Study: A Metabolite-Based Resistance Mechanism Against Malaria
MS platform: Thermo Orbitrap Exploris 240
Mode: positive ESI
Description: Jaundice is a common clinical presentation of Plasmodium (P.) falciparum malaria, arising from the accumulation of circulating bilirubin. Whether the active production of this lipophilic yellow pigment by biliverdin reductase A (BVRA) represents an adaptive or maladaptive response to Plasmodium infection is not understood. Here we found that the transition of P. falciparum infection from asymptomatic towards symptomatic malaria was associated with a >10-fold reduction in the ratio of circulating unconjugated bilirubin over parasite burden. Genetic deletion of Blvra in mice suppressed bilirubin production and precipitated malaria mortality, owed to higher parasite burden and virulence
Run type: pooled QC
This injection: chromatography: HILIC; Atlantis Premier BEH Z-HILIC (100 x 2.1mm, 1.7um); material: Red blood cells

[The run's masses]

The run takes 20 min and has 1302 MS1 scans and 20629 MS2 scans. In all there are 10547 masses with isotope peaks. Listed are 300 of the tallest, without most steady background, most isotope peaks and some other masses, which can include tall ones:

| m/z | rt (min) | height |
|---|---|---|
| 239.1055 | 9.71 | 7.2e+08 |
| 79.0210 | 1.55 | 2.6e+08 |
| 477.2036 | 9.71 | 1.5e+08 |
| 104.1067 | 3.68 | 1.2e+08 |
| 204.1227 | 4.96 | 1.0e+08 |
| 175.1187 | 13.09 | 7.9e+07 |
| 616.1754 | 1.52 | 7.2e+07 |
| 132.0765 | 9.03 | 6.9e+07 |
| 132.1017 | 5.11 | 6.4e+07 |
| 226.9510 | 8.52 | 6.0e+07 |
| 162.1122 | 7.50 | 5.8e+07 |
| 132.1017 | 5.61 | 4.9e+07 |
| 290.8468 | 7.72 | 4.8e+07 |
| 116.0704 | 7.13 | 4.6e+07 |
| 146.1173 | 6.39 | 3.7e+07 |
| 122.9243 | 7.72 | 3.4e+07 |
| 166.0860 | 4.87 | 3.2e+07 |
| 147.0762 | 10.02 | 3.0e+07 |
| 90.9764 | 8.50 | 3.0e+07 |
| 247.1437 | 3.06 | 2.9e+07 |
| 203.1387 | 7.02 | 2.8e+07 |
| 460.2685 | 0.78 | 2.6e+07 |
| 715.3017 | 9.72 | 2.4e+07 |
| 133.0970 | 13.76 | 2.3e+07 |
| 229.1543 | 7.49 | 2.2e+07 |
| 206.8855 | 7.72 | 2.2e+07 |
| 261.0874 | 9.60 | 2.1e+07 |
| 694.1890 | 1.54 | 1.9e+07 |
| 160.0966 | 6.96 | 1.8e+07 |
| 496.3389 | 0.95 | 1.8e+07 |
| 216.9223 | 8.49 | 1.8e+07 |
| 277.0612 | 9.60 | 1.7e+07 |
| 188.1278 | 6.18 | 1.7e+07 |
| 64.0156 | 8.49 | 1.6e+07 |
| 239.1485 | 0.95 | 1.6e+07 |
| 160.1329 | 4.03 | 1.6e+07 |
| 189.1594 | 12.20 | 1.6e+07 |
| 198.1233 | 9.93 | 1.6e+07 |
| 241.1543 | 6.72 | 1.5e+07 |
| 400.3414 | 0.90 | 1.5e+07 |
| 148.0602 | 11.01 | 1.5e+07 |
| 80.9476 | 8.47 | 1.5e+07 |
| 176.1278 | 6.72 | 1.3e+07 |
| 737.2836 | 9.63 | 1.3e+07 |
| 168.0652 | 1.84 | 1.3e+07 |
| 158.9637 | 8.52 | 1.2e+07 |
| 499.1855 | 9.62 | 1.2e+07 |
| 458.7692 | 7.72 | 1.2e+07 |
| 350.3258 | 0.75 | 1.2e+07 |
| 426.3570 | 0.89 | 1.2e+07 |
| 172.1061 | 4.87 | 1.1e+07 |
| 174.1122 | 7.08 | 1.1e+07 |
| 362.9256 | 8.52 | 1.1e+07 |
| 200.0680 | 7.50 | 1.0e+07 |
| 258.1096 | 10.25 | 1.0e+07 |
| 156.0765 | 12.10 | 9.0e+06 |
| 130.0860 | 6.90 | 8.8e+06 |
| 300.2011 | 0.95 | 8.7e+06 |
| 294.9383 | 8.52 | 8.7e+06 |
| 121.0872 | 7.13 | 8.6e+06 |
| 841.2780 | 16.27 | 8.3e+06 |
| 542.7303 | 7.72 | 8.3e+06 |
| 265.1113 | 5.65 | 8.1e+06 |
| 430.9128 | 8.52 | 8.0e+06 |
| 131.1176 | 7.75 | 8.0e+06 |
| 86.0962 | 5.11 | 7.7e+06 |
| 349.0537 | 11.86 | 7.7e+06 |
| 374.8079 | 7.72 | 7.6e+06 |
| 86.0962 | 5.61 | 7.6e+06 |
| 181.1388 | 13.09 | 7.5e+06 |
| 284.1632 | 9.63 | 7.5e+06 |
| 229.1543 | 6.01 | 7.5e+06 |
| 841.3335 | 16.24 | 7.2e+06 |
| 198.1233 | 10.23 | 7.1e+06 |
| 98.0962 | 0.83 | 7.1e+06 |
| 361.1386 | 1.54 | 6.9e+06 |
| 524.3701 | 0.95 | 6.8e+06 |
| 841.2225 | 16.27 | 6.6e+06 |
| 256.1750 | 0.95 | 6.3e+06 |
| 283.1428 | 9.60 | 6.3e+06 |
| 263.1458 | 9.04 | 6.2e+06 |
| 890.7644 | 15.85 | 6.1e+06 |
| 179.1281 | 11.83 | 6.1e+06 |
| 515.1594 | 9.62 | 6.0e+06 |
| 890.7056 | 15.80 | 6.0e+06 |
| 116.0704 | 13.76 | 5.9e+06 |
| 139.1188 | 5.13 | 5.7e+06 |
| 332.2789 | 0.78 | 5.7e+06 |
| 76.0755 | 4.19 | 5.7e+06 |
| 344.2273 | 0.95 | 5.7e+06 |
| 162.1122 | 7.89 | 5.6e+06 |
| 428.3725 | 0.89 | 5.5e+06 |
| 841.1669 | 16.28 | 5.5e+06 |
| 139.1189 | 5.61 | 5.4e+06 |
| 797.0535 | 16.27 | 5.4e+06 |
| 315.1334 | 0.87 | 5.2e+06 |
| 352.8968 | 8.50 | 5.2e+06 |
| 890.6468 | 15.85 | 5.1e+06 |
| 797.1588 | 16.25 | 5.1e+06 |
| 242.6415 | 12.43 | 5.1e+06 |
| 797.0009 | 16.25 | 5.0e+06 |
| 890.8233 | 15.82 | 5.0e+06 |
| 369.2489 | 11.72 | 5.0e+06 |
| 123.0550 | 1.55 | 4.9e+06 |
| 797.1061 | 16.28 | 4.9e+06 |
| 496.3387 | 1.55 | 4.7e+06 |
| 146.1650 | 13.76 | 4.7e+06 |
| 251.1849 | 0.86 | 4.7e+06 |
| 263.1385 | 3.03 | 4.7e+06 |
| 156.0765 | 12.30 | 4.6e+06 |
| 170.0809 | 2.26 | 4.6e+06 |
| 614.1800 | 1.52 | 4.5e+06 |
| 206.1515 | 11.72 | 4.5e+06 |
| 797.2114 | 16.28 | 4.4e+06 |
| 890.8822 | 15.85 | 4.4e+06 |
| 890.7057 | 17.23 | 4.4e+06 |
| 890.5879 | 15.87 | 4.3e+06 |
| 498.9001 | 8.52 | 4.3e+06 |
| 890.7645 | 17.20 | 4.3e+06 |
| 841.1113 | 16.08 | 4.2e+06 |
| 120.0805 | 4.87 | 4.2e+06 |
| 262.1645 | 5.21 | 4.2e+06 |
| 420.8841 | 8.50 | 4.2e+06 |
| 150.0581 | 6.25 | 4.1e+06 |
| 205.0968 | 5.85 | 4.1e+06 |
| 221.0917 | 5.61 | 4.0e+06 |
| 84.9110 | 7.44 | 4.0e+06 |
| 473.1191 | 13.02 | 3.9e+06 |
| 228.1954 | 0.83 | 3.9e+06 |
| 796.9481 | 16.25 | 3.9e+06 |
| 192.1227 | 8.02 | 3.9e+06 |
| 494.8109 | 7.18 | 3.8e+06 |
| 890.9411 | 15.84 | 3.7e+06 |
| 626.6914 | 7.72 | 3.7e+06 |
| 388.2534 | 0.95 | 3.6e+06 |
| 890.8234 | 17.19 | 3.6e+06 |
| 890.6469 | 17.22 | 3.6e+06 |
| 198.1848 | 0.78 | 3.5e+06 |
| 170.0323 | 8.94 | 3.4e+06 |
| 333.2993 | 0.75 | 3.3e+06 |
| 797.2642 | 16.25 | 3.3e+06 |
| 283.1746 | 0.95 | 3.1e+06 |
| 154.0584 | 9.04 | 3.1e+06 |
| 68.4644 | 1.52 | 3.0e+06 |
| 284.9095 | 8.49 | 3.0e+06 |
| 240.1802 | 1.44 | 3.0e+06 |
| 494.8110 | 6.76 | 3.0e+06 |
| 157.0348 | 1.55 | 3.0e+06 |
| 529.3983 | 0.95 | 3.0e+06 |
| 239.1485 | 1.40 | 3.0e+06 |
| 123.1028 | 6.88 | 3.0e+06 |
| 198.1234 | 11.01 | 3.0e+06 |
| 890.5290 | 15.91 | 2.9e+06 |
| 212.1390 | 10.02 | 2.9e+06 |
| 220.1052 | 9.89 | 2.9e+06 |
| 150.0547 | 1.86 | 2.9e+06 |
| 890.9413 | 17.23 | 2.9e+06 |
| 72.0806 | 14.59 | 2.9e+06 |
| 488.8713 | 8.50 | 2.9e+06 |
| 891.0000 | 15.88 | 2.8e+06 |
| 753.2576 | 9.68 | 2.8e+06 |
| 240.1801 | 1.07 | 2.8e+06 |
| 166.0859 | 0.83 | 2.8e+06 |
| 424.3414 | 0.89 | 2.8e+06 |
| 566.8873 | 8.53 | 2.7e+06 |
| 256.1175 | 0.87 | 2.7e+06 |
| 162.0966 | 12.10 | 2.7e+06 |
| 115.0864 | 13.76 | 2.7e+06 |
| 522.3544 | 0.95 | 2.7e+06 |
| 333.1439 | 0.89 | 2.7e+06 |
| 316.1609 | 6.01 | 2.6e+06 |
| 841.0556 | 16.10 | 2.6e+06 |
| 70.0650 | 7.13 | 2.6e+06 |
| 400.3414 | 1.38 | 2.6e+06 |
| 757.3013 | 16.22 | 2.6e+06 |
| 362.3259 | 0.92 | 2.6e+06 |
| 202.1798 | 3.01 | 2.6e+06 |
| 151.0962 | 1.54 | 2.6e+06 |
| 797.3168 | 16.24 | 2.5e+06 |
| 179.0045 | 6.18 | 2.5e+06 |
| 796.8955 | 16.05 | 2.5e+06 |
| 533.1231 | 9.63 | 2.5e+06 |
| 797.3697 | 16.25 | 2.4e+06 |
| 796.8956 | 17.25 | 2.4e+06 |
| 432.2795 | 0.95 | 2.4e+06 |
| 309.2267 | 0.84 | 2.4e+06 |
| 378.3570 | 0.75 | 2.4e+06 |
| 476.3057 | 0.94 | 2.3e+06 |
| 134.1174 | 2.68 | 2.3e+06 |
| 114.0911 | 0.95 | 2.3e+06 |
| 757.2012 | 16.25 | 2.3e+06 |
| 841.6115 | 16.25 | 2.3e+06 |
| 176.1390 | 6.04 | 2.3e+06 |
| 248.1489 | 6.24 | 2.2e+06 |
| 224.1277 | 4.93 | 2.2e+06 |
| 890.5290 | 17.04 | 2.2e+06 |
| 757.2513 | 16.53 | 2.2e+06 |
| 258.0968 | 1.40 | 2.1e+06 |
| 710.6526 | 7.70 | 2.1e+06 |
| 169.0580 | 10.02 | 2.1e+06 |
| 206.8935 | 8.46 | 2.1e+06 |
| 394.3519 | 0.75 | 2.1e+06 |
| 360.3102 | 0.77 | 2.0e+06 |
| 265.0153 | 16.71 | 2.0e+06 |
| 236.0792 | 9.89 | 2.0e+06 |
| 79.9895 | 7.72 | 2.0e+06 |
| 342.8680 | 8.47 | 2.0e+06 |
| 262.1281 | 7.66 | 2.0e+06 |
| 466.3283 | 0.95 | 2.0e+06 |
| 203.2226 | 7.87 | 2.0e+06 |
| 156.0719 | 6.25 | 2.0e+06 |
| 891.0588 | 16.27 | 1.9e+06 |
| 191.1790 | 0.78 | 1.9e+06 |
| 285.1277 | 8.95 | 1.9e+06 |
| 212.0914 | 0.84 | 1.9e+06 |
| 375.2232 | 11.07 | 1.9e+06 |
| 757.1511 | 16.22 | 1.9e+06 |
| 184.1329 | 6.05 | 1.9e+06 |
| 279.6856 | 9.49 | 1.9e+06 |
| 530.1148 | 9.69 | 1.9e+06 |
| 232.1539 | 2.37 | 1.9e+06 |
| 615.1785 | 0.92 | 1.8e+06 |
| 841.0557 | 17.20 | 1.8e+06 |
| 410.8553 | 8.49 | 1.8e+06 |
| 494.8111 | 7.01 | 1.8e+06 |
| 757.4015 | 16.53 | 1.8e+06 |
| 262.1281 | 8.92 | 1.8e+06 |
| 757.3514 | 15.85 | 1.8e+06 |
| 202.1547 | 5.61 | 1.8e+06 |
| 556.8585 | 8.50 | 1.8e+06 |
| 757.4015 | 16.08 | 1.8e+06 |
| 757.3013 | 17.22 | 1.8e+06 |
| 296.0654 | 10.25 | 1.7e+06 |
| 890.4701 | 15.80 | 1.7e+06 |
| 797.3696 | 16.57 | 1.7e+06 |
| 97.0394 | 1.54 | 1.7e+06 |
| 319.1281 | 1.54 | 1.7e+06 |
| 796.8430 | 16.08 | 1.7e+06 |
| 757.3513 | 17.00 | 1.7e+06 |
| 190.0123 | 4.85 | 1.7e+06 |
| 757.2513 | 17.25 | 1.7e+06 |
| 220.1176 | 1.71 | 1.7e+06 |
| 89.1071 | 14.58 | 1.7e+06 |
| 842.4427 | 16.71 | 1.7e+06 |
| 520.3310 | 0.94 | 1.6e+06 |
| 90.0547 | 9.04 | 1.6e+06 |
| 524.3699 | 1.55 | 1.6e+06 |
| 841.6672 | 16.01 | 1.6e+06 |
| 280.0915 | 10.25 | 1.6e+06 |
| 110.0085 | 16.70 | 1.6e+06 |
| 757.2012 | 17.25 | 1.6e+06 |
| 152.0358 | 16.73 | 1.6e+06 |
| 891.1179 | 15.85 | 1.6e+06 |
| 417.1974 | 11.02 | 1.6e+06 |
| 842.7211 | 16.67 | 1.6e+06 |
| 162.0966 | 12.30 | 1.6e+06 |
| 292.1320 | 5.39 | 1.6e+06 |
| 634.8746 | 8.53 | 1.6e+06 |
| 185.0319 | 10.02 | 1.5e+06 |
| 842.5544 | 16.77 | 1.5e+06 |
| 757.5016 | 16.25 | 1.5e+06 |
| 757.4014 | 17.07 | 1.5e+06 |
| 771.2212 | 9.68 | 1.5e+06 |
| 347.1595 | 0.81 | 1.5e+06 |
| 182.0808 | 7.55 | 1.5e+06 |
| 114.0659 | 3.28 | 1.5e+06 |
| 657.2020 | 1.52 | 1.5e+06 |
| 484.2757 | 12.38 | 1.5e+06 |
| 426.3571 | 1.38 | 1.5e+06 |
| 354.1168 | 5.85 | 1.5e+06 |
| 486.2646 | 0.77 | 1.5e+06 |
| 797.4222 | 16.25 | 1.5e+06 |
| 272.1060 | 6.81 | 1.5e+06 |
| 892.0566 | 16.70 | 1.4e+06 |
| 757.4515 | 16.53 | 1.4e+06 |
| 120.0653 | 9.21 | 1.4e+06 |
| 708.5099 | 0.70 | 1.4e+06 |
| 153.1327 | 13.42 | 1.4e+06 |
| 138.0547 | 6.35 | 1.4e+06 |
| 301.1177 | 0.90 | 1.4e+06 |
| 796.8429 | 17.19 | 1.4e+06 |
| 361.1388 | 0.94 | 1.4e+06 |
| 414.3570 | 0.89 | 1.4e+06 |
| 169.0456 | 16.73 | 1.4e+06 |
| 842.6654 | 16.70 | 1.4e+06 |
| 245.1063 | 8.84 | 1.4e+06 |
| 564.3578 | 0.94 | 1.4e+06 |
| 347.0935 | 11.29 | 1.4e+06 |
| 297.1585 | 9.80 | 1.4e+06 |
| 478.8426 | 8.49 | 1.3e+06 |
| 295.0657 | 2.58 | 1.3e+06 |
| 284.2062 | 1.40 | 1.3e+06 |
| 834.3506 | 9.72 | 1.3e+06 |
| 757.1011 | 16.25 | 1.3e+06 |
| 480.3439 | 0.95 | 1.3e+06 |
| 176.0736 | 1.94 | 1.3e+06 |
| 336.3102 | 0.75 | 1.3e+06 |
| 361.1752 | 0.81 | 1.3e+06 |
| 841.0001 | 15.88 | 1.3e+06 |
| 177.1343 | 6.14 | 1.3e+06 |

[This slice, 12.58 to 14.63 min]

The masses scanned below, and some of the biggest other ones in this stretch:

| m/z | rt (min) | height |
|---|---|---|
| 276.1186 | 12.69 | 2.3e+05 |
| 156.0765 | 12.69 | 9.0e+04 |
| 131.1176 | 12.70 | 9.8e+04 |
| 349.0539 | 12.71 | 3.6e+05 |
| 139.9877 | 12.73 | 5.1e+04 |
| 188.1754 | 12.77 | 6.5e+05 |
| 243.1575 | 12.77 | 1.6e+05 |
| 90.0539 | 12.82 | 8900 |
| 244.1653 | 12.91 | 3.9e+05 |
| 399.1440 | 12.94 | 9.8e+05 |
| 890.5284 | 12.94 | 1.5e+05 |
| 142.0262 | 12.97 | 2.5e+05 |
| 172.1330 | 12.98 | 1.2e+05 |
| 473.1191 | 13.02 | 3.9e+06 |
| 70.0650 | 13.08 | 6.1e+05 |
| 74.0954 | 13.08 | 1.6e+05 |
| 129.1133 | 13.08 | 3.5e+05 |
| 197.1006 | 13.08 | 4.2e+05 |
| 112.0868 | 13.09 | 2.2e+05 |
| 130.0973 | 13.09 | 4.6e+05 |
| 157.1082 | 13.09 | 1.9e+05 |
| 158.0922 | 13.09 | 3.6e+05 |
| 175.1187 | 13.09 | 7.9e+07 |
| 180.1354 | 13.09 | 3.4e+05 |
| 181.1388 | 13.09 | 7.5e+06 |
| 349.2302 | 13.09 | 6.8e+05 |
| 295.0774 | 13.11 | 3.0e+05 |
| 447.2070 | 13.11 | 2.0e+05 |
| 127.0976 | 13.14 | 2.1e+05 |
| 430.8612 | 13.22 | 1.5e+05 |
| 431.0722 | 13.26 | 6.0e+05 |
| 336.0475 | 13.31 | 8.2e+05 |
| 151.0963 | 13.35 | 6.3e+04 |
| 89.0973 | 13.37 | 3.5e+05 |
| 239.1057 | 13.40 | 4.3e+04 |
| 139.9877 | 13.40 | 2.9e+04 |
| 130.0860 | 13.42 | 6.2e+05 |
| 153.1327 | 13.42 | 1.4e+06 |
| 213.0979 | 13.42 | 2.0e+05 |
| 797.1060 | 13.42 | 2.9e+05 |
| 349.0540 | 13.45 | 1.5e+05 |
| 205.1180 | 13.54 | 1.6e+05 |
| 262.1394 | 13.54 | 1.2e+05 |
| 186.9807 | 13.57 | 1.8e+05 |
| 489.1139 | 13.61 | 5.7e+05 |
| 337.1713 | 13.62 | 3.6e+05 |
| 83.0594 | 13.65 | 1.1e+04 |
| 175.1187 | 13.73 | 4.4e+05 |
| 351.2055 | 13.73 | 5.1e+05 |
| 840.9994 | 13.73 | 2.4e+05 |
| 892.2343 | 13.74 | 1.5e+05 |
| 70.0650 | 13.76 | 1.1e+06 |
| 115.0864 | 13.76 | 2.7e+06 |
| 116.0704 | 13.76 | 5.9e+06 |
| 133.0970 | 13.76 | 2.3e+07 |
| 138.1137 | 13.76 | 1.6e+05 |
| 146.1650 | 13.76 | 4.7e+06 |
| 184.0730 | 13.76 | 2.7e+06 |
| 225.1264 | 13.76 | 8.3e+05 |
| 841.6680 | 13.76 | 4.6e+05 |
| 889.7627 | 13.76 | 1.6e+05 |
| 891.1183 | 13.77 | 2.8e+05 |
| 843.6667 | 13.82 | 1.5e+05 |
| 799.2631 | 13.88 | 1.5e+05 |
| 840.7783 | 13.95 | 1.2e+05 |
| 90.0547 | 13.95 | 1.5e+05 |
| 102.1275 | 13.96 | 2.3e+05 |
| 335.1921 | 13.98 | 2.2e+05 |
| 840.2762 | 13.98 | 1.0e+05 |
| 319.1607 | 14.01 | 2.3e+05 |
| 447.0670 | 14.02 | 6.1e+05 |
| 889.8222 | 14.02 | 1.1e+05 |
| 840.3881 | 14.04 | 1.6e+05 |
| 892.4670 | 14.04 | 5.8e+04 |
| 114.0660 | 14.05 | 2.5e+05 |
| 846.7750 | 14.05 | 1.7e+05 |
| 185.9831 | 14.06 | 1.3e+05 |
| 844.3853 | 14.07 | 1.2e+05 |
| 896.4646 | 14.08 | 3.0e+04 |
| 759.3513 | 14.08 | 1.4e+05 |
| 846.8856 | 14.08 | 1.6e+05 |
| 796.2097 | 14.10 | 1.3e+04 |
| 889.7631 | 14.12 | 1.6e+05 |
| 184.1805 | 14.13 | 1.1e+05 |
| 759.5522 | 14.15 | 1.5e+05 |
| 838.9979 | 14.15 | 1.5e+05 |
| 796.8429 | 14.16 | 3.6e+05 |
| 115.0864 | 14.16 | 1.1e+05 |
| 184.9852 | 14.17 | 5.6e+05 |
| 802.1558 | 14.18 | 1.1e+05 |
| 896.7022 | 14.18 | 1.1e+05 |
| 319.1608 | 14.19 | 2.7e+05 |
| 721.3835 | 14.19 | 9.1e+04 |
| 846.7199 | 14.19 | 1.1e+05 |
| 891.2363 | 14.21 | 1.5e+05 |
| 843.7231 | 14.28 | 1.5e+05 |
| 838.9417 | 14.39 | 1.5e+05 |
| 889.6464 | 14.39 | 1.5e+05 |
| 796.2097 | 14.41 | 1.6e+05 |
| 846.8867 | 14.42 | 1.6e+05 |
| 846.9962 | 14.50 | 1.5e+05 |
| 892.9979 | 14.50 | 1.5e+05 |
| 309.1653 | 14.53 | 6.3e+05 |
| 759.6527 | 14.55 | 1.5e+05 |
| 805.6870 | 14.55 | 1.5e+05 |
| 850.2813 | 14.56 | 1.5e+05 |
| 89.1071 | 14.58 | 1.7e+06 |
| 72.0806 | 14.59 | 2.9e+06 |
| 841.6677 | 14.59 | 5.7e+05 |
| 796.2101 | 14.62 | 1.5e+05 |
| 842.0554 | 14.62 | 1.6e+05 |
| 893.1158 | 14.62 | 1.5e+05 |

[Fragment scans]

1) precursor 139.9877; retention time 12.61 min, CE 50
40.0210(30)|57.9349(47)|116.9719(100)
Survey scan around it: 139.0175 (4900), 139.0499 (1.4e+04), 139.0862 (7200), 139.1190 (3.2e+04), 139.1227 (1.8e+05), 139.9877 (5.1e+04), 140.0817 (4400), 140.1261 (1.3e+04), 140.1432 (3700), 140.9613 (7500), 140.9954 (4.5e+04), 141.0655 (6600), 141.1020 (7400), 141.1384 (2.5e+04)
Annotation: Reads as inorganic or metal-containing ion. A better scan would help confirm this.

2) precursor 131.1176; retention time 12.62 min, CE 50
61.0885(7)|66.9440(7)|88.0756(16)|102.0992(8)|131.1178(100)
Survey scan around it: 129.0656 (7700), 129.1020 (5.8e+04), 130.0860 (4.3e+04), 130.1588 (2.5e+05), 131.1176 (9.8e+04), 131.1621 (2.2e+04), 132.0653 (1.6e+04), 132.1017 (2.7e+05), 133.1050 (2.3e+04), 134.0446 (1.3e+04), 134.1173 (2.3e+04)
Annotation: C6H15N2O+; most likely C6H14N2O as [M+H]+. No structure assigned.

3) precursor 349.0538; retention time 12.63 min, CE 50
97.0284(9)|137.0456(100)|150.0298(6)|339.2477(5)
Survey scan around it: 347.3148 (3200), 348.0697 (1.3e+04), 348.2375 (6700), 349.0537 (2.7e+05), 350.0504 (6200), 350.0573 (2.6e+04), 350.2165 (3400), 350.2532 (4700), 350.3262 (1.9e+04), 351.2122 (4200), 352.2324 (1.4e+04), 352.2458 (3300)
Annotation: [M+H]+ of C10H13N4O8P; probably Inosine-5'-monophosphate, O=c1nc[nH]c2c1ncn2C1OC(COP(=O)(O)O)C(O)C1O or a near isomer.
Fragment ions:
- 97.0284 C5H5O2+
- 137.0456 C5H5N4O+
- 150.0298 C6H4N3O2+
Possible structures for C10H13N4O8P [M+H]+ (probability):
- Inosine-5'-monophosphate, O=c1nc[nH]c2c1ncn2C1OC(COP(=O)(O)O)C(O)C1O 0.48
- Inosine 2'-phosphate, O=c1nc[nH]c2c1ncn2C1OC(CO)C(O)C1OP(=O)(O)O 0.06
- O=P(O)(O)OCC1OC(n2cnc3nc(O)ncc32)C(O)C1O 0.04
- inosine 3'-monophosphate, O=P(O)(O)OC1C(CO)OC(n2cnc3c(O)ncnc32)C1O 0.03
- not listed 0.39

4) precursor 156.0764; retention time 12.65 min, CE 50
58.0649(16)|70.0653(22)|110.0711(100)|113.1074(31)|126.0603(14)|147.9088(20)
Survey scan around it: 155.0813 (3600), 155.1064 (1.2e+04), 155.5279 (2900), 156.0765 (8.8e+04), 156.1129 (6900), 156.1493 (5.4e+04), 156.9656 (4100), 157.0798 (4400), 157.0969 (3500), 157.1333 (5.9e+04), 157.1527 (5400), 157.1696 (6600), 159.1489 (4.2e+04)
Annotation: [M+H]+ of C6H9N3O2, probably histidine, NC(Cc1c[nH]cn1)C(=O)O.
Fragment ions:
- 58.0649 C3H8N+ (loss of C3H2N2O2)
- 70.0653 C4H8N+ (loss of C2H2N2O2)
- 110.0711 C5H8N3+ histidine immonium
Possible structures for C6H9N3O2 [M+H]+ (probability):
- histidine, NC(Cc1c[nH]cn1)C(=O)O 0.80
- not listed 0.20

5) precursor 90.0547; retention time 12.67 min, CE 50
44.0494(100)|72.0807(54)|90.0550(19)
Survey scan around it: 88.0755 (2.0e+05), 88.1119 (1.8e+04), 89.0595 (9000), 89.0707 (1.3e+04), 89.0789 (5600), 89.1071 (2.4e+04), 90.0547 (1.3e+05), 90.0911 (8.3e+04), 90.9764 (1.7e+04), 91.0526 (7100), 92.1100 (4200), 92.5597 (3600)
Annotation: Tentatively Alanine, CC(N)C(=O)O (C3H7NO2, [M+H]+).
Fragment ions:
- 44.0494 C2H6N+ (loss of CH2O2)
- 90.0550 precursor
Possible structures for C3H7NO2 [M+H]+ (probability):
- Alanine, CC(N)C(=O)O 0.50
- Sarcosine, CNCC(=O)O 0.13
- not listed 0.37

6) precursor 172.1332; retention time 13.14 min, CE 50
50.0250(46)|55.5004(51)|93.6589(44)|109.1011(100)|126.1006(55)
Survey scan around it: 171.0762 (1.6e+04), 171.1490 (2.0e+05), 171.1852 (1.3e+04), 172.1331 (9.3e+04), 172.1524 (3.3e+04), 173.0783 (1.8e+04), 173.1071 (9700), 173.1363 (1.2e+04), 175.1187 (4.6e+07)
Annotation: Ion formula C9H18NO2+; adduct and structure open. A better scan would help confirm this. Much of the strong signal is not assigned to this ion.

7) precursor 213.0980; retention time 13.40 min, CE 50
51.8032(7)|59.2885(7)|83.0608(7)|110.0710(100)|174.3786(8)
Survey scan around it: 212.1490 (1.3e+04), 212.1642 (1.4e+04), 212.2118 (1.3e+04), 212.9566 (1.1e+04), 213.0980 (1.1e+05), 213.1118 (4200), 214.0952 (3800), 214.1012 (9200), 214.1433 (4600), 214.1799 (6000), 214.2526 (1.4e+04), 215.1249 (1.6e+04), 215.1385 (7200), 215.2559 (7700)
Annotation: C8H13N4O3+; most likely C8H12N4O3 as [M+H]+. No structure assigned.
Fragment ions:
- 83.0608 C4H7N2+
- 110.0710 C5H8N3+
Possible structures for C8H12N4O3 [M+H]+ (probability):
- Histidylglycine, NC(Cc1c[nH]cn1)C(=O)NCC(=O)O 0.33
- Gly-his, NCC(=O)NC(Cc1cnc[nH]1)C(=O)O 0.06
- not listed 0.61

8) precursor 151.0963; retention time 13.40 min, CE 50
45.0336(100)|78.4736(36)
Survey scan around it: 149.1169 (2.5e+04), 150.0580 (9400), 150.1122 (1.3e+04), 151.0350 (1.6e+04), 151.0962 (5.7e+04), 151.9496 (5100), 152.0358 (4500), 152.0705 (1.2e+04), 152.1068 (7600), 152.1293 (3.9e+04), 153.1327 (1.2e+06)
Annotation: Ion formula C6H15O4+; adduct and structure open. A better scan would help confirm this.
Fragment ions:
- 45.0336 C2H5O+
Possible structures for C6H14O4 [M+H]+ (probability):
- Triethylene glycol, OCCOCCOCCO 0.10
- 2,4-dimethoxybutane-1,3-diol, COCC(O)C(CO)OC 0.03
- not listed 0.87

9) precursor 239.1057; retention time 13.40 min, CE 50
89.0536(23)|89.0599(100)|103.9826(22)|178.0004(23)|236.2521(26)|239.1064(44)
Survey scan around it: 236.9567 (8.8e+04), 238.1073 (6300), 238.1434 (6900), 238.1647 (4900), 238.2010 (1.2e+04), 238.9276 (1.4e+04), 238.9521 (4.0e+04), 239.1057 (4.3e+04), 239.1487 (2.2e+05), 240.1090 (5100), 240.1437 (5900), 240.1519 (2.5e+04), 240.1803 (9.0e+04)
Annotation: C8H19N2O4S+; most likely C8H18N2O4S as [M+H]+. No structure assigned. A better scan would help confirm this. The spectrum may be mixed.
Fragment ions:
- 89.0599 C4H9O2+
- 239.1064 precursor
Possible structures for C8H18N2O4S [M+H]+ (probability):
- 4-(2-Hydroxyethyl)-1-piperazineethanesulfonic acid, O=S(=O)(O)CCN1CCN(CCO)CC1 0.28
- not listed 0.72

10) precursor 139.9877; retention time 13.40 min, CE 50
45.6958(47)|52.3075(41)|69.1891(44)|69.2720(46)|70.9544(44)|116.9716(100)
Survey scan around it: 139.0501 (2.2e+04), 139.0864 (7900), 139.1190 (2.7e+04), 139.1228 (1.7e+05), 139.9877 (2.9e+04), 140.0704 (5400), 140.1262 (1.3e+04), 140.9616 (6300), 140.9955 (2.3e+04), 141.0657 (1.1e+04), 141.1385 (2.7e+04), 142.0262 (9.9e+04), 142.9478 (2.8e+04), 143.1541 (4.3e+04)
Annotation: Reads as inorganic or metal-containing ion. A better scan would help confirm this.

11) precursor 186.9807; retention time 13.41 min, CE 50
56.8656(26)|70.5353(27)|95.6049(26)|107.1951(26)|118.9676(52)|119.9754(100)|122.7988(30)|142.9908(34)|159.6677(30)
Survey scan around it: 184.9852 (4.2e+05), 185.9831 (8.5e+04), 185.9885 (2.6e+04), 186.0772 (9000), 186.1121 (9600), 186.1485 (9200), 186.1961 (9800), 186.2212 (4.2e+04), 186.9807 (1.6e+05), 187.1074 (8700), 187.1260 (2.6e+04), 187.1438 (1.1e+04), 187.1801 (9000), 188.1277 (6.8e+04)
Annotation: Reads as inorganic or metal-containing ion. A better scan would help confirm this.

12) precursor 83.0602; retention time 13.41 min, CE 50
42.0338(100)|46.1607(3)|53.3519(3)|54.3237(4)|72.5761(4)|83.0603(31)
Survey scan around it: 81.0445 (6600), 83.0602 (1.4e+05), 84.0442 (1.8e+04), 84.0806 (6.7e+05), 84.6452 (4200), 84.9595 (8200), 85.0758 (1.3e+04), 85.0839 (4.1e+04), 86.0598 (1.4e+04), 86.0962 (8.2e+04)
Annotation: Ion formula C4H7N2+; adduct and structure open. A better scan would help confirm this.
Fragment ions:
- 42.0338 C2H4N+ (loss of C2H3N)
- 83.0603 precursor

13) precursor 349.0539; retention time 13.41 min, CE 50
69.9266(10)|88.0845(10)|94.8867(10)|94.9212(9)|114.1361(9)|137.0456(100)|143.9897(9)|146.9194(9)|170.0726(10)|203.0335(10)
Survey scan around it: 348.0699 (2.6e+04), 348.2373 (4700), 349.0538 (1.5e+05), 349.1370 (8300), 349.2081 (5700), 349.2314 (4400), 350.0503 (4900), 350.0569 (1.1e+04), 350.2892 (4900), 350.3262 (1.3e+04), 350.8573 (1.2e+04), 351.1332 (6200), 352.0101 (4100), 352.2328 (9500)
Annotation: Best ion formula, uncertain: C10H14N4O8P+.
Fragment ions:
- 137.0456 C5H5N4O+
- 203.0335 C5H8N4O3P+
Possible structures for C10H13N4O8P [M+H]+ (probability):
- Inosine-5'-monophosphate, O=c1nc[nH]c2c1ncn2C1OC(COP(=O)(O)O)C(O)C1O 0.16
- inosine 3'-monophosphate, O=P(O)(O)OC1C(CO)OC(n2cnc3c(O)ncnc32)C1O 0.05
- O=P(O)(O)OCC1OC(n2cnc3nc(O)ncc32)C(O)C1O 0.04
- Inosine 2'-phosphate, O=c1nc[nH]c2c1ncn2C1OC(CO)C(O)C1OP(=O)(O)O 0.04
- not listed 0.71

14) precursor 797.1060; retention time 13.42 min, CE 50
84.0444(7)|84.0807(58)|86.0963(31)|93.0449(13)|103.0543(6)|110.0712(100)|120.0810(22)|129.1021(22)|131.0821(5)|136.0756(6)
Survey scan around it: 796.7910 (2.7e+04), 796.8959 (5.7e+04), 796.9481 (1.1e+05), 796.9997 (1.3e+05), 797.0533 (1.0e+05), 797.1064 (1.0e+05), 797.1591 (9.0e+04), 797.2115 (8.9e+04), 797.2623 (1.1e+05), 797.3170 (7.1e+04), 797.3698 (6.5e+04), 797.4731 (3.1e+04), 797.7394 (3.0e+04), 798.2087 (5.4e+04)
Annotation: By mass alone: 136.0756 C8H10NO+, 129.1021 C6H13N2O+, 120.0810 C8H10N+, 110.0712 C5H8N3+, 103.0543 C8H7+, 93.0449 C5H5N2+, 86.0963 C5H12N+, 84.0807 C5H10N+, 84.0444 C4H6NO+. Formula: undetermined. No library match. The spectrum may be mixed.

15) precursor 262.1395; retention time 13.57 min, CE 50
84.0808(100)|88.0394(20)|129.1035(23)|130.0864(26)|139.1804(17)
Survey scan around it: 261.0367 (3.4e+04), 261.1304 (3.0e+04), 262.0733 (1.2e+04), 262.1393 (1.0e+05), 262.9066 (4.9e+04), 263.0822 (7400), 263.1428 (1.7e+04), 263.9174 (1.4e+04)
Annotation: C10H20N3O5+; most likely C10H19N3O5 as [M+H]+. No structure assigned. Likely class: Carboxylic acids and derivatives.
Fragment ions:
- 84.0808 C5H10N+
- 88.0394 C3H6NO2+
- 130.0864 C6H12NO2+
Possible structures for C10H19N3O5 [M+H]+ (probability):
- Alpha-Aspartyl-lysine, NCCCCC(NC(=O)C(N)CC(=O)O)C(=O)O 0.13
- not listed 0.87

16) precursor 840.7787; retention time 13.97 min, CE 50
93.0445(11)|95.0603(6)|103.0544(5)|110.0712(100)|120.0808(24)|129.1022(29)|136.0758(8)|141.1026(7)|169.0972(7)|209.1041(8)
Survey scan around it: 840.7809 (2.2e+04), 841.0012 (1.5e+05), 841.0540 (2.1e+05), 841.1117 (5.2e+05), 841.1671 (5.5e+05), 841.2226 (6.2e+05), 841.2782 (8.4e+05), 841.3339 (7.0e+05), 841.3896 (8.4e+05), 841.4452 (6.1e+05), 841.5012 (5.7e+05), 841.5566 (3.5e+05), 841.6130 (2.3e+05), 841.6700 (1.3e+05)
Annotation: By mass alone: 169.0972 C8H13N2O2+, 136.0758 C8H10NO+, 129.1022 C6H13N2O+, 120.0808 C8H10N+, 110.0712 C5H8N3+, 103.0544 C8H7+, 95.0603 C5H7N2+, 93.0445 C5H5N2+. Formula: undetermined. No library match. The spectrum may be mixed.

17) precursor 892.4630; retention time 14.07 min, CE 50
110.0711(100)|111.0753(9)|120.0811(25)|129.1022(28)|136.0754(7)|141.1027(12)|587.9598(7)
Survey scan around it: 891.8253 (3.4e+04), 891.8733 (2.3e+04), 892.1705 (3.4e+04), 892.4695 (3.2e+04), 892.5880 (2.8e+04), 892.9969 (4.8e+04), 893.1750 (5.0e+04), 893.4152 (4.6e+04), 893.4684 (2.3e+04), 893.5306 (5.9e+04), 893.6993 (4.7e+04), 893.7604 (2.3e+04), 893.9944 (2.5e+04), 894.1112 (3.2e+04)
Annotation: By mass alone: 136.0754 C8H10NO+, 129.1022 C6H13N2O+, 120.0811 C8H10N+, 110.0711 C5H8N3+. Formula: undetermined. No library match. The spectrum may be mixed.

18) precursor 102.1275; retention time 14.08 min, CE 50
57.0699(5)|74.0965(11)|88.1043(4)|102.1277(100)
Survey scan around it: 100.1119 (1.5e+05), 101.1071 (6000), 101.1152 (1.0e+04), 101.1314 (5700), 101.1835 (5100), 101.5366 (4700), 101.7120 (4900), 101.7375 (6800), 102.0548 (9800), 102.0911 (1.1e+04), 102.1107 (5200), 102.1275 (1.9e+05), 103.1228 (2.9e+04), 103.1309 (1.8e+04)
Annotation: C6H16N+; most likely C6H15N as [M+H]+. No structure assigned.
Fragment ions:
- 57.0699 C4H9+ (loss of C2H7N)
- 74.0965 C4H12N+ (loss of C2H4)
- 102.1277 precursor
Possible structures for C6H15N [M+H]+ (probability):
- Triethylamine, CCN(CC)CC 0.44
- hexylamine, CCCCCCN 0.09
- not listed 0.47

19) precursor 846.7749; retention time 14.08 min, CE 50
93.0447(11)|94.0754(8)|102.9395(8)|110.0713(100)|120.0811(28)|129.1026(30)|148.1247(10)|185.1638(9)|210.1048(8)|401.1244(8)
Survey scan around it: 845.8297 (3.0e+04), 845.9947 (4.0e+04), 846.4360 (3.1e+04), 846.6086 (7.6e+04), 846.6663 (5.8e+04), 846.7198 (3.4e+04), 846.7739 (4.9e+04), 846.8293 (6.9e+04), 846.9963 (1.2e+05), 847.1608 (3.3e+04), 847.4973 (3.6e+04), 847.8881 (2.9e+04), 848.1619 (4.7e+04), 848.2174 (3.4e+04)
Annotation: By mass alone: 129.1026 C6H13N2O+, 120.0811 C8H10N+, 110.0713 C5H8N3+, 93.0447 C5H5N2+. Formula: undetermined. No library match. The spectrum may be mixed.

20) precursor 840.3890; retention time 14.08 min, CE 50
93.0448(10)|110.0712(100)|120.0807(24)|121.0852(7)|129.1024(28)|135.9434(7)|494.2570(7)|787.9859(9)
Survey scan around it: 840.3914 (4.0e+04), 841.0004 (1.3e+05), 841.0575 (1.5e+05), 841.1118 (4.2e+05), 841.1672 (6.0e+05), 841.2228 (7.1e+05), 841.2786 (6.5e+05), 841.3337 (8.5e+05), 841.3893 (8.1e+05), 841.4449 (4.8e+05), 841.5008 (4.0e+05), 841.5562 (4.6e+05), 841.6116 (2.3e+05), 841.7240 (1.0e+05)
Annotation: By mass alone: 129.1024 C6H13N2O+, 120.0807 C8H10N+, 110.0712 C5H8N3+, 93.0448 C5H5N2+. Formula: undetermined. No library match. The spectrum may be mixed.

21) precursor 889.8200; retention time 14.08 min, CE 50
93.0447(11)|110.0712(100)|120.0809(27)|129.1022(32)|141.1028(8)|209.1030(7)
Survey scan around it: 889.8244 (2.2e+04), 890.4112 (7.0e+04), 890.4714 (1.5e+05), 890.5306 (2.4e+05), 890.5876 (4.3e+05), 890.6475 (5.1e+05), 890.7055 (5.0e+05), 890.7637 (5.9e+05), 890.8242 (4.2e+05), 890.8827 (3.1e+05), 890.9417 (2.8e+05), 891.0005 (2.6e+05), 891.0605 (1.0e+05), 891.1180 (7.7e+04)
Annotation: By mass alone: 129.1022 C6H13N2O+, 120.0809 C8H10N+, 110.0712 C5H8N3+, 93.0447 C5H5N2+. Formula: undetermined. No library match. The spectrum may be mixed.

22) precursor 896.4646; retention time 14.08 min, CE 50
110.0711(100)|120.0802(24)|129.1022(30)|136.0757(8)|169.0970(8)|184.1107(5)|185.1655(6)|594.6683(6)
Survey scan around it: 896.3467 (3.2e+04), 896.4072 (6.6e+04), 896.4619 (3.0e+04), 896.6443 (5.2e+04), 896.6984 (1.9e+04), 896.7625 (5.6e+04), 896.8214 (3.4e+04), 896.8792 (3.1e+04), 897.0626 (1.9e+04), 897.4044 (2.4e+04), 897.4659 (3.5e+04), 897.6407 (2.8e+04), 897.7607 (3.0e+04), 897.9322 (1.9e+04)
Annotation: By mass alone: 169.0970 C8H13N2O2+, 136.0757 C8H10NO+, 129.1022 C6H13N2O+, 110.0711 C5H8N3+. Formula: undetermined. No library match. The spectrum may be mixed.

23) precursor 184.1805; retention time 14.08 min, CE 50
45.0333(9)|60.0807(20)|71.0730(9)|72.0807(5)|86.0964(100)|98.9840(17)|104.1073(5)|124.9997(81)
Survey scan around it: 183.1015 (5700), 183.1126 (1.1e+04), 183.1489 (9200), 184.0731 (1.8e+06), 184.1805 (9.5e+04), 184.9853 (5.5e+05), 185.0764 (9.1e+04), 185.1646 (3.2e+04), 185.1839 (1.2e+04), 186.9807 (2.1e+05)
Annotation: Best ion formula, uncertain: C10H22N3+. The spectrum may be mixed.
Fragment ions:
- 60.0807 C3H10N+
- 72.0807 C4H10N+
- 86.0964 C5H12N+ (loss of C5H10N2)

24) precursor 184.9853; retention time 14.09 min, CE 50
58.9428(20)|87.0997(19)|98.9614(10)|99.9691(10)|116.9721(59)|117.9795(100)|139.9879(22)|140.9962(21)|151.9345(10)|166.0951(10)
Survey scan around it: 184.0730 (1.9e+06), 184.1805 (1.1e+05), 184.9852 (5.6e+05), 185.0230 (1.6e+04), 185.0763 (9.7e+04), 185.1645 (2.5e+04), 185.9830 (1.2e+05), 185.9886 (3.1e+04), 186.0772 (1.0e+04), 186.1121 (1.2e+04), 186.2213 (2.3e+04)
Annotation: Reads as inorganic or metal-containing ion.

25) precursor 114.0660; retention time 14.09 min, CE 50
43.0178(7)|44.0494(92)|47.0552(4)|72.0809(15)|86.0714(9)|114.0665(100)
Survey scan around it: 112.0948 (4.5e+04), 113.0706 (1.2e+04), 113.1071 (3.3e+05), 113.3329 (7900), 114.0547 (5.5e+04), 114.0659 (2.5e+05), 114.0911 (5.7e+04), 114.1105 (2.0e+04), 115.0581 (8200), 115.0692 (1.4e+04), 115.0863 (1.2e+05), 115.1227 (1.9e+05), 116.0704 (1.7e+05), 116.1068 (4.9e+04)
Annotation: [M+H]+ of C4H7N3O, probably Creatinine, CN1CC(=O)NC1=N.
Fragment ions:
- 43.0178 C2H3O+ (loss of C2H5N3)
- 44.0494 C2H6N+ (loss of C2H2N2O)
- 86.0714 C3H8N3+ (loss of CO)
- 114.0665 precursor
Possible structures for C4H7N3O [M+H]+ (probability):
- Creatinine, CN1CC(=O)NC1=N 0.87
- not listed 0.13

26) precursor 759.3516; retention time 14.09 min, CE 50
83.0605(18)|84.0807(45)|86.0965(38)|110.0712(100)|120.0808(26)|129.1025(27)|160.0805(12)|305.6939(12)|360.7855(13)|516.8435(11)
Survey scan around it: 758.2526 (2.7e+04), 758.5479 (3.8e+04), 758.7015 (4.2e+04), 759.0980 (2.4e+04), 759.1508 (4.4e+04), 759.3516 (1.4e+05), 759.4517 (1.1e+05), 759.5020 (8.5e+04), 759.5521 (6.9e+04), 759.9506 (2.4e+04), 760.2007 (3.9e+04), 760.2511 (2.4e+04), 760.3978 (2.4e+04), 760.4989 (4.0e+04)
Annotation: By mass alone: 129.1025 C6H13N2O+, 120.0808 C8H10N+, 110.0712 C5H8N3+, 86.0965 C5H12N+, 84.0807 C5H10N+, 83.0605 C4H7N2+. Formula: undetermined. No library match. The spectrum may be mixed.

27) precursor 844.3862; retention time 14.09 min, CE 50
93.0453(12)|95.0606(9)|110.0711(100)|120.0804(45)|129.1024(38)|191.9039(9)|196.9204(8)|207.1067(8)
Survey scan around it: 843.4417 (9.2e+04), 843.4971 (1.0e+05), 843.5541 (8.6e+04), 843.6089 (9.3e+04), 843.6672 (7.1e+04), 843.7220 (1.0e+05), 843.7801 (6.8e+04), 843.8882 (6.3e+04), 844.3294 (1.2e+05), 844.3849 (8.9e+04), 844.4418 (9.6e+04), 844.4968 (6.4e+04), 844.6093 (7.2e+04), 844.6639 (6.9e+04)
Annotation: By mass alone: 129.1024 C6H13N2O+, 120.0804 C8H10N+, 110.0711 C5H8N3+, 95.0606 C5H7N2+. Formula: undetermined. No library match. The spectrum may be mixed.

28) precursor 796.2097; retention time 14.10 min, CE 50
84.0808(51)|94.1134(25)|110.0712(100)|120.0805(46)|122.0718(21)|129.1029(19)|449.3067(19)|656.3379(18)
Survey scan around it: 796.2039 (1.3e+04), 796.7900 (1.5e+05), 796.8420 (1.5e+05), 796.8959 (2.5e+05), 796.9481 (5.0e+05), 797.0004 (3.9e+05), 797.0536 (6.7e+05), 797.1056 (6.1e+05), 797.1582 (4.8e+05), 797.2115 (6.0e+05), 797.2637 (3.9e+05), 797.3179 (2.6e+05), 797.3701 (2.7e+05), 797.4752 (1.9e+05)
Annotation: By mass alone: 120.0805 C8H10N+, 110.0712 C5H8N3+, 84.0808 C5H10N+. Formula: undetermined. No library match. The spectrum may be mixed.

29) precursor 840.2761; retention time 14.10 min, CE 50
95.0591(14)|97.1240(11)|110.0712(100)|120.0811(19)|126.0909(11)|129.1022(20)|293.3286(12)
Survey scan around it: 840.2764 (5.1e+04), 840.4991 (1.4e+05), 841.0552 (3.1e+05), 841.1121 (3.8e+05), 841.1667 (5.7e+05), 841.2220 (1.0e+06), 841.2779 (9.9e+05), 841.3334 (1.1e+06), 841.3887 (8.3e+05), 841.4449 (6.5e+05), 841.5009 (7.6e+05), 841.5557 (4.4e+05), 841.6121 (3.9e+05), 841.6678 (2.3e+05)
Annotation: By mass alone: 129.1022 C6H13N2O+, 126.0909 C7H12NO+, 120.0811 C8H10N+, 110.0712 C5H8N3+. Formula: undetermined. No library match. The spectrum may be mixed.

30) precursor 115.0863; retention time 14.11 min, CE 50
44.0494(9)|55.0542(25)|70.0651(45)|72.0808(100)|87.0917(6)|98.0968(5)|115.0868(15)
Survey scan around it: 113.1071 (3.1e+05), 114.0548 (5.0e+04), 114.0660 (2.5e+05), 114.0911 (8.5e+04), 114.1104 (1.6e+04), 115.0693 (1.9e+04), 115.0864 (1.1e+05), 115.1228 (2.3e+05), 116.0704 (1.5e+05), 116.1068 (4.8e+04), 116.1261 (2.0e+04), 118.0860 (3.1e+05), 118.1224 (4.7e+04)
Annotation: C5H11N2O+; most likely C5H10N2O as [M+H]+. No structure assigned. The spectrum may be mixed.
Fragment ions:
- 44.0494 C2H6N+ (loss of C3H5NO)
- 55.0542 C4H7+ (loss of CH4N2O)
- 70.0651 C4H8N+ (loss of CH3NO)
- 72.0808 C4H10N+ (loss of HNCO)
- 87.0917 C4H11N2+ (loss of CO)
- 115.0868 precursor

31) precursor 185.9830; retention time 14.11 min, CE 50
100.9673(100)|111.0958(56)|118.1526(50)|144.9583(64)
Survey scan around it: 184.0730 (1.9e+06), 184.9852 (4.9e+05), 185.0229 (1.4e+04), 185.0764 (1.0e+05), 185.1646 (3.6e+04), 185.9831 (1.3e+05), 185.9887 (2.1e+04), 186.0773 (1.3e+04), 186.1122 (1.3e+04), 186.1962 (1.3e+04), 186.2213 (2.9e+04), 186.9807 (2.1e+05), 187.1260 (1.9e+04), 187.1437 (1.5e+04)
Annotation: Reads as inorganic or metal-containing ion. A better scan would help confirm this.

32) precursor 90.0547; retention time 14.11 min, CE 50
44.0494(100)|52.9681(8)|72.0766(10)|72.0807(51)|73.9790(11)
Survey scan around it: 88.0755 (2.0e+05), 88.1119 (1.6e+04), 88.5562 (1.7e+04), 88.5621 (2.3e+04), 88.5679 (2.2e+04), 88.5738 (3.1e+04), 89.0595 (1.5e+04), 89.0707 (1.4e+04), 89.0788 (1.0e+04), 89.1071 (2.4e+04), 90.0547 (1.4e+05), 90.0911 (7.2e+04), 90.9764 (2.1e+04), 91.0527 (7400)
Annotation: C3H8NO2+; most likely C3H7NO2 as [M+H]+. No structure assigned.
Fragment ions:
- 44.0494 C2H6N+ (loss of CH2O2)
Possible structures for C3H7NO2 [M+H]+ (probability):
- Sarcosine, CNCC(=O)O 0.30
- not listed 0.70

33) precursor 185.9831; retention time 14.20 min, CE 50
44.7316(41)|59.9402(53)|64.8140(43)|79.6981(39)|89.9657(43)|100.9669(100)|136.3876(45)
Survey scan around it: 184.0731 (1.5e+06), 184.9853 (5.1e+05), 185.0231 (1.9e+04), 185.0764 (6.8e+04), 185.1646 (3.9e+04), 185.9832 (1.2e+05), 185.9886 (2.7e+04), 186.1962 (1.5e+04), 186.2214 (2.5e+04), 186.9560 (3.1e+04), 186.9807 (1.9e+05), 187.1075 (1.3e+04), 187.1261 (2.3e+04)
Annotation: Reads as inorganic or metal-containing ion. A better scan would help confirm this.

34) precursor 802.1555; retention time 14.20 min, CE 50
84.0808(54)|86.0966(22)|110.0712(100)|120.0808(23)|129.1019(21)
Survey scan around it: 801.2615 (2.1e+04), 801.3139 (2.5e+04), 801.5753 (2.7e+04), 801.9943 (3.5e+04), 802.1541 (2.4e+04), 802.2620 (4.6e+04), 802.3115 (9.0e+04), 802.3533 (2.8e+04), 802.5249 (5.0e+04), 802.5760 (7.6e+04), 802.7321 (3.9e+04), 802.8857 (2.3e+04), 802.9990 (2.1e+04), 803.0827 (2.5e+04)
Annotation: By mass alone: 129.1019 C6H13N2O+, 120.0808 C8H10N+, 110.0712 C5H8N3+, 86.0966 C5H12N+, 84.0808 C5H10N+. Formula: undetermined. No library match. The spectrum may be mixed.

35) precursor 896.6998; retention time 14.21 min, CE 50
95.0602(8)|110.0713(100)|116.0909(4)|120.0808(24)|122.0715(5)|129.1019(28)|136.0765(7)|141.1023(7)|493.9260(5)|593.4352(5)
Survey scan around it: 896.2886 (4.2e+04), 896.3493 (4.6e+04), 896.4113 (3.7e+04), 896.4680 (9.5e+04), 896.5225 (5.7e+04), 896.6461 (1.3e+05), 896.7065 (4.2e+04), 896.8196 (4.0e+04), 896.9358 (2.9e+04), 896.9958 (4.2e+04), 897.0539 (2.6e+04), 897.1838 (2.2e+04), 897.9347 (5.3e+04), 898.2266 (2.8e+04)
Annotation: By mass alone: 141.1023 C7H13N2O+, 129.1019 C6H13N2O+, 122.0715 C6H8N3+, 120.0808 C8H10N+, 110.0713 C5H8N3+, 95.0602 C5H7N2+. Formula: undetermined. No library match. The spectrum may be mixed.

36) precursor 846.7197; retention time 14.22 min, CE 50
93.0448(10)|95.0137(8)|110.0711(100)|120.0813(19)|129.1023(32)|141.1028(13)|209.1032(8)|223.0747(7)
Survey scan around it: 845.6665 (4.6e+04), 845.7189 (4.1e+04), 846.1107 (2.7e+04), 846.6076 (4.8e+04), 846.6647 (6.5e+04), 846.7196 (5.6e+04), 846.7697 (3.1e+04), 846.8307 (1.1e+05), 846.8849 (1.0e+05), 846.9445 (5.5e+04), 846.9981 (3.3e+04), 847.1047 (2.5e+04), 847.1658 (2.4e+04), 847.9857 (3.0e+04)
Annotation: By mass alone: 129.1023 C6H13N2O+, 110.0711 C5H8N3+, 93.0448 C5H5N2+. Formula: undetermined. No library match. The spectrum may be mixed.

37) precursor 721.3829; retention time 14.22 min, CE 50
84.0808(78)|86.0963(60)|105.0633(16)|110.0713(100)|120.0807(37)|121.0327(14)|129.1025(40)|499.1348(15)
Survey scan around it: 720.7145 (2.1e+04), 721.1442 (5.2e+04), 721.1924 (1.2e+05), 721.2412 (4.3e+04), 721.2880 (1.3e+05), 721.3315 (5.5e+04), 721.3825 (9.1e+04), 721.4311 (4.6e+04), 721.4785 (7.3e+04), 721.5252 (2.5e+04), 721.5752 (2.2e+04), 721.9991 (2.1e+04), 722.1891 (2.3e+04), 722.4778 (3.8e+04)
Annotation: By mass alone: 129.1025 C6H13N2O+, 120.0807 C8H10N+, 110.0713 C5H8N3+, 86.0963 C5H12N+, 84.0808 C5H10N+. Formula: undetermined. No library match. The spectrum may be mixed.

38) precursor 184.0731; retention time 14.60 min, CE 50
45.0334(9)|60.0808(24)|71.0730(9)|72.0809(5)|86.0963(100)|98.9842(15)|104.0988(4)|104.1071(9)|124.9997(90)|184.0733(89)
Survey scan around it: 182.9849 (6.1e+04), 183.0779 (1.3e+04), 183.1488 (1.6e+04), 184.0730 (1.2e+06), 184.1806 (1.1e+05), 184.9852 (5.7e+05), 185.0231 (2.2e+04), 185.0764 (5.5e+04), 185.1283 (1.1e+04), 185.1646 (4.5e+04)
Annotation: Ion formula C5H15NO4P+; adduct and structure open.
Fragment ions:
- 45.0334 C2H5O+
- 60.0808 C3H10N+
- 72.0809 C4H10N+
- 86.0963 C5H12N+ (loss of H3PO4)
- 98.9842 H4O4P+ (loss of C5H11N)
- 104.1071 C5H14NO+ (loss of HPO3)
- 124.9997 C2H6O4P+ (loss of C3H9N)
- 184.0733 precursor

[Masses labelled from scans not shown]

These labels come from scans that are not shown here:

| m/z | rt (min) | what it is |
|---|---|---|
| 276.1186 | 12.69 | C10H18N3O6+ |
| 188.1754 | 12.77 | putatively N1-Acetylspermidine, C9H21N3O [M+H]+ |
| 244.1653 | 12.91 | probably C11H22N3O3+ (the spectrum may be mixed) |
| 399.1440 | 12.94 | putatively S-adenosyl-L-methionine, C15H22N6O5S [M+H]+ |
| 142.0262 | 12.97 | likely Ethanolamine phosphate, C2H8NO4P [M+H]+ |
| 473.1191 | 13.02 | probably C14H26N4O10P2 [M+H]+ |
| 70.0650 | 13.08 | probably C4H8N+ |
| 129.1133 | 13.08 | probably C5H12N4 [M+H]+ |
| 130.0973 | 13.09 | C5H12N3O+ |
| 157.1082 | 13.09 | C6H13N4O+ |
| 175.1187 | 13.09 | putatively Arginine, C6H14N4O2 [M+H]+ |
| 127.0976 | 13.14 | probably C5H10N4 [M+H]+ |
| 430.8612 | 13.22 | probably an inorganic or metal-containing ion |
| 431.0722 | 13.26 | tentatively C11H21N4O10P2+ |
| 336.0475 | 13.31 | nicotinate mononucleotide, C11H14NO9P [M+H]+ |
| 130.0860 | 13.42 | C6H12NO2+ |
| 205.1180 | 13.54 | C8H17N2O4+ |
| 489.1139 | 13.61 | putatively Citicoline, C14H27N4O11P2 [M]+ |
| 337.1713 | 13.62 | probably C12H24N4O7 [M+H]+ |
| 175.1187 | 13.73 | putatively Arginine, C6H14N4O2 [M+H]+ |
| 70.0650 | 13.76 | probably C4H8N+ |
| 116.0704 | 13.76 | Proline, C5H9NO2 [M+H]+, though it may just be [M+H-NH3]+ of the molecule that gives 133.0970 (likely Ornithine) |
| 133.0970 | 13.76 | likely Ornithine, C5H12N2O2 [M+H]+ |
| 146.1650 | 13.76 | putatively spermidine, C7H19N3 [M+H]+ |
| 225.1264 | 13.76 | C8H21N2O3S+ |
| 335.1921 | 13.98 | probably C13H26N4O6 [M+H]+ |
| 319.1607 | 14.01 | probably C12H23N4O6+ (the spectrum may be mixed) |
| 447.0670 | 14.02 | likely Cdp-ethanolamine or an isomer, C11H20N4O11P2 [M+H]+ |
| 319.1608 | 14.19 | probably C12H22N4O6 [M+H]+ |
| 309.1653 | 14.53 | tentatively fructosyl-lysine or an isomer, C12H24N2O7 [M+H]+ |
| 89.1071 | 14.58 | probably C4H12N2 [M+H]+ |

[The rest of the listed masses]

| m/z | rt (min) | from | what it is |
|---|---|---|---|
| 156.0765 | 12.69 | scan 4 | likely histidine, C6H9N3O2 [M+H]+ |
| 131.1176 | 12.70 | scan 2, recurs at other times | probably C6H14N2O [M+H]+ (perhaps background, or a peak's tail) |
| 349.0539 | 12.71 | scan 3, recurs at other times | likely Inosine-5'-monophosphate or an isomer, C10H13N4O8P [M+H]+ (perhaps background, or a peak's tail) |
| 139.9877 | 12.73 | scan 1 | probably an inorganic or metal-containing ion |
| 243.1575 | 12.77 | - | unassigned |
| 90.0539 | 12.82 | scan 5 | tentatively Alanine, C3H7NO2 [M+H]+ |
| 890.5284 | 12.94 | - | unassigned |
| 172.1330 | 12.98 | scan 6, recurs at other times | probably C9H18NO2+ (the spectrum may be mixed) (perhaps background, or a peak's tail) |
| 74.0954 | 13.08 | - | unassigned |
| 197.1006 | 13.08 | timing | probably [M+Na]+ of the molecule that gives 175.1187 (putatively Arginine) |
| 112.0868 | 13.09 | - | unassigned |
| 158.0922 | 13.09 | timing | probably [M+H-NH3]+ of the molecule that gives 175.1187 (putatively Arginine) |
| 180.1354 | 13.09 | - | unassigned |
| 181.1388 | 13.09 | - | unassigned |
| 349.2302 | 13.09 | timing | probably [2M+H]+ of the molecule that gives 175.1187 (putatively Arginine) |
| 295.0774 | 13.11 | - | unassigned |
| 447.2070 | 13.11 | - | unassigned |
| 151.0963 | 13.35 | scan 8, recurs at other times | probably C6H15O4+ (perhaps background, or a peak's tail) |
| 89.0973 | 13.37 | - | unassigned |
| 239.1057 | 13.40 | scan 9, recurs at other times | probably C8H18N2O4S [M+H]+ (the spectrum may be mixed) (perhaps background, or a peak's tail) |
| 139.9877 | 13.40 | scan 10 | probably an inorganic or metal-containing ion |
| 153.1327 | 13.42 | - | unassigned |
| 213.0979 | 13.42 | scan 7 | probably C8H12N4O3 [M+H]+ |
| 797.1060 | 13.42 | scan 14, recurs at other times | unassigned (perhaps background, or a peak's tail) |
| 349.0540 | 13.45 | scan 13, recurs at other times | tentatively C10H14N4O8P+ (perhaps background, or a peak's tail) |
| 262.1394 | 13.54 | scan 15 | probably C10H19N3O5 [M+H]+ |
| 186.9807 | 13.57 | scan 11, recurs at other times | probably an inorganic or metal-containing ion (perhaps background, or a peak's tail) |
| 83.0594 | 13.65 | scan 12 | probably C4H7N2+ |
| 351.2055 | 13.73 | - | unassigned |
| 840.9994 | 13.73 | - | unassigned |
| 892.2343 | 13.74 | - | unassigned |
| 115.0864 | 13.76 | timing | probably [M+H-H2O]+ of the molecule that gives 133.0970 (likely Ornithine) |
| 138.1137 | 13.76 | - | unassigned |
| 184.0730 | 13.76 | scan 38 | C5H15NO4P+ |
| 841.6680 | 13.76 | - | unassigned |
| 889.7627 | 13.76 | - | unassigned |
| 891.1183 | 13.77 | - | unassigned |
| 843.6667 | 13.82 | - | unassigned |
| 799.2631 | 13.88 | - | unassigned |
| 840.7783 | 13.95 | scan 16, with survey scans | probably an isotope peak of 840.4433 |
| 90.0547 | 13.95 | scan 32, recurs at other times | probably C3H7NO2 [M+H]+ (perhaps background, or a peak's tail) |
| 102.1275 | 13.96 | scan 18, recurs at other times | probably C6H15N [M+H]+ (perhaps background, or a peak's tail) |
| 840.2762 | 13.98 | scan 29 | unassigned |
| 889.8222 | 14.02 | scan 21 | unassigned |
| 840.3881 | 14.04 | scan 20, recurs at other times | unassigned (perhaps background, or a peak's tail) |
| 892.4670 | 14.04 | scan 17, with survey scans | probably an isotope peak of 891.4698 |
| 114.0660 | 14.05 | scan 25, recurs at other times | likely Creatinine, C4H7N3O [M+H]+ (perhaps background, or a peak's tail) |
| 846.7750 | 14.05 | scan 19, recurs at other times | unassigned (perhaps background, or a peak's tail) |
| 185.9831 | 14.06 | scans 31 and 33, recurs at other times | probably an inorganic or metal-containing ion (perhaps background, or a peak's tail) |
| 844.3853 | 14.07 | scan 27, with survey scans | probably an isotope peak of 843.8893 |
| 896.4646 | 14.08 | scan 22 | unassigned |
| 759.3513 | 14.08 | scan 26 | unassigned |
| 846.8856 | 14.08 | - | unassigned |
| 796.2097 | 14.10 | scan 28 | unassigned |
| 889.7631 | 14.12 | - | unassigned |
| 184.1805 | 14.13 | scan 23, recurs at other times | tentatively C10H22N3+ (the spectrum may be mixed) (perhaps background, or a peak's tail) |
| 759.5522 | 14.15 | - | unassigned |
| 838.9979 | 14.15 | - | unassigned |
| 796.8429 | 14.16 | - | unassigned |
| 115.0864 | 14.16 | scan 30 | probably C5H10N2O [M+H]+ (the spectrum may be mixed) |
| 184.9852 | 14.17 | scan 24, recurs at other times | probably an inorganic or metal-containing ion (perhaps background, or a peak's tail) |
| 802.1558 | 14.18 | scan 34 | unassigned |
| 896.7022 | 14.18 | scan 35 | unassigned |
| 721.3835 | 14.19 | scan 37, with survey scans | probably an isotope peak of 721.0488 |
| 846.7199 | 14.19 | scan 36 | unassigned |
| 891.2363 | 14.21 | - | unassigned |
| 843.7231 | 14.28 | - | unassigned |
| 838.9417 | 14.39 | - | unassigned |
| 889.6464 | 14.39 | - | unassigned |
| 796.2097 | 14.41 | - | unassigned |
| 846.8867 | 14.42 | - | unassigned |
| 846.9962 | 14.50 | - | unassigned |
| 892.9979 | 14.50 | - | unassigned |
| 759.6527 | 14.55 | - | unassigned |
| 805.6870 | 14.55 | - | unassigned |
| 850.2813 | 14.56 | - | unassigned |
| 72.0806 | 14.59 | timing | probably [M+H-NH3]+ of the molecule that gives 89.1071 (C4H12N2) |
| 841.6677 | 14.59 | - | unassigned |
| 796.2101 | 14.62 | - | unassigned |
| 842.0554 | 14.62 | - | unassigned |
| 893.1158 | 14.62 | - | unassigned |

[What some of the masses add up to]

- At 13.09 min, 4 masses probably come from one molecule, putatively Arginine (C6H14N4O2): 175.1187 [M+H]+, 197.1006 [M+Na]+, 349.2302 [2M+H]+ and 158.0922 [M+H-NH3]+.
- At 13.76 min, 2 masses probably come from one molecule, likely Ornithine (C5H12N2O2): 133.0970 [M+H]+ and 115.0864 [M+H-H2O]+.
- At 14.58 min, 2 masses probably come from one molecule, C4H12N2: 89.1071 [M+H]+ and 72.0806 [M+H-NH3]+.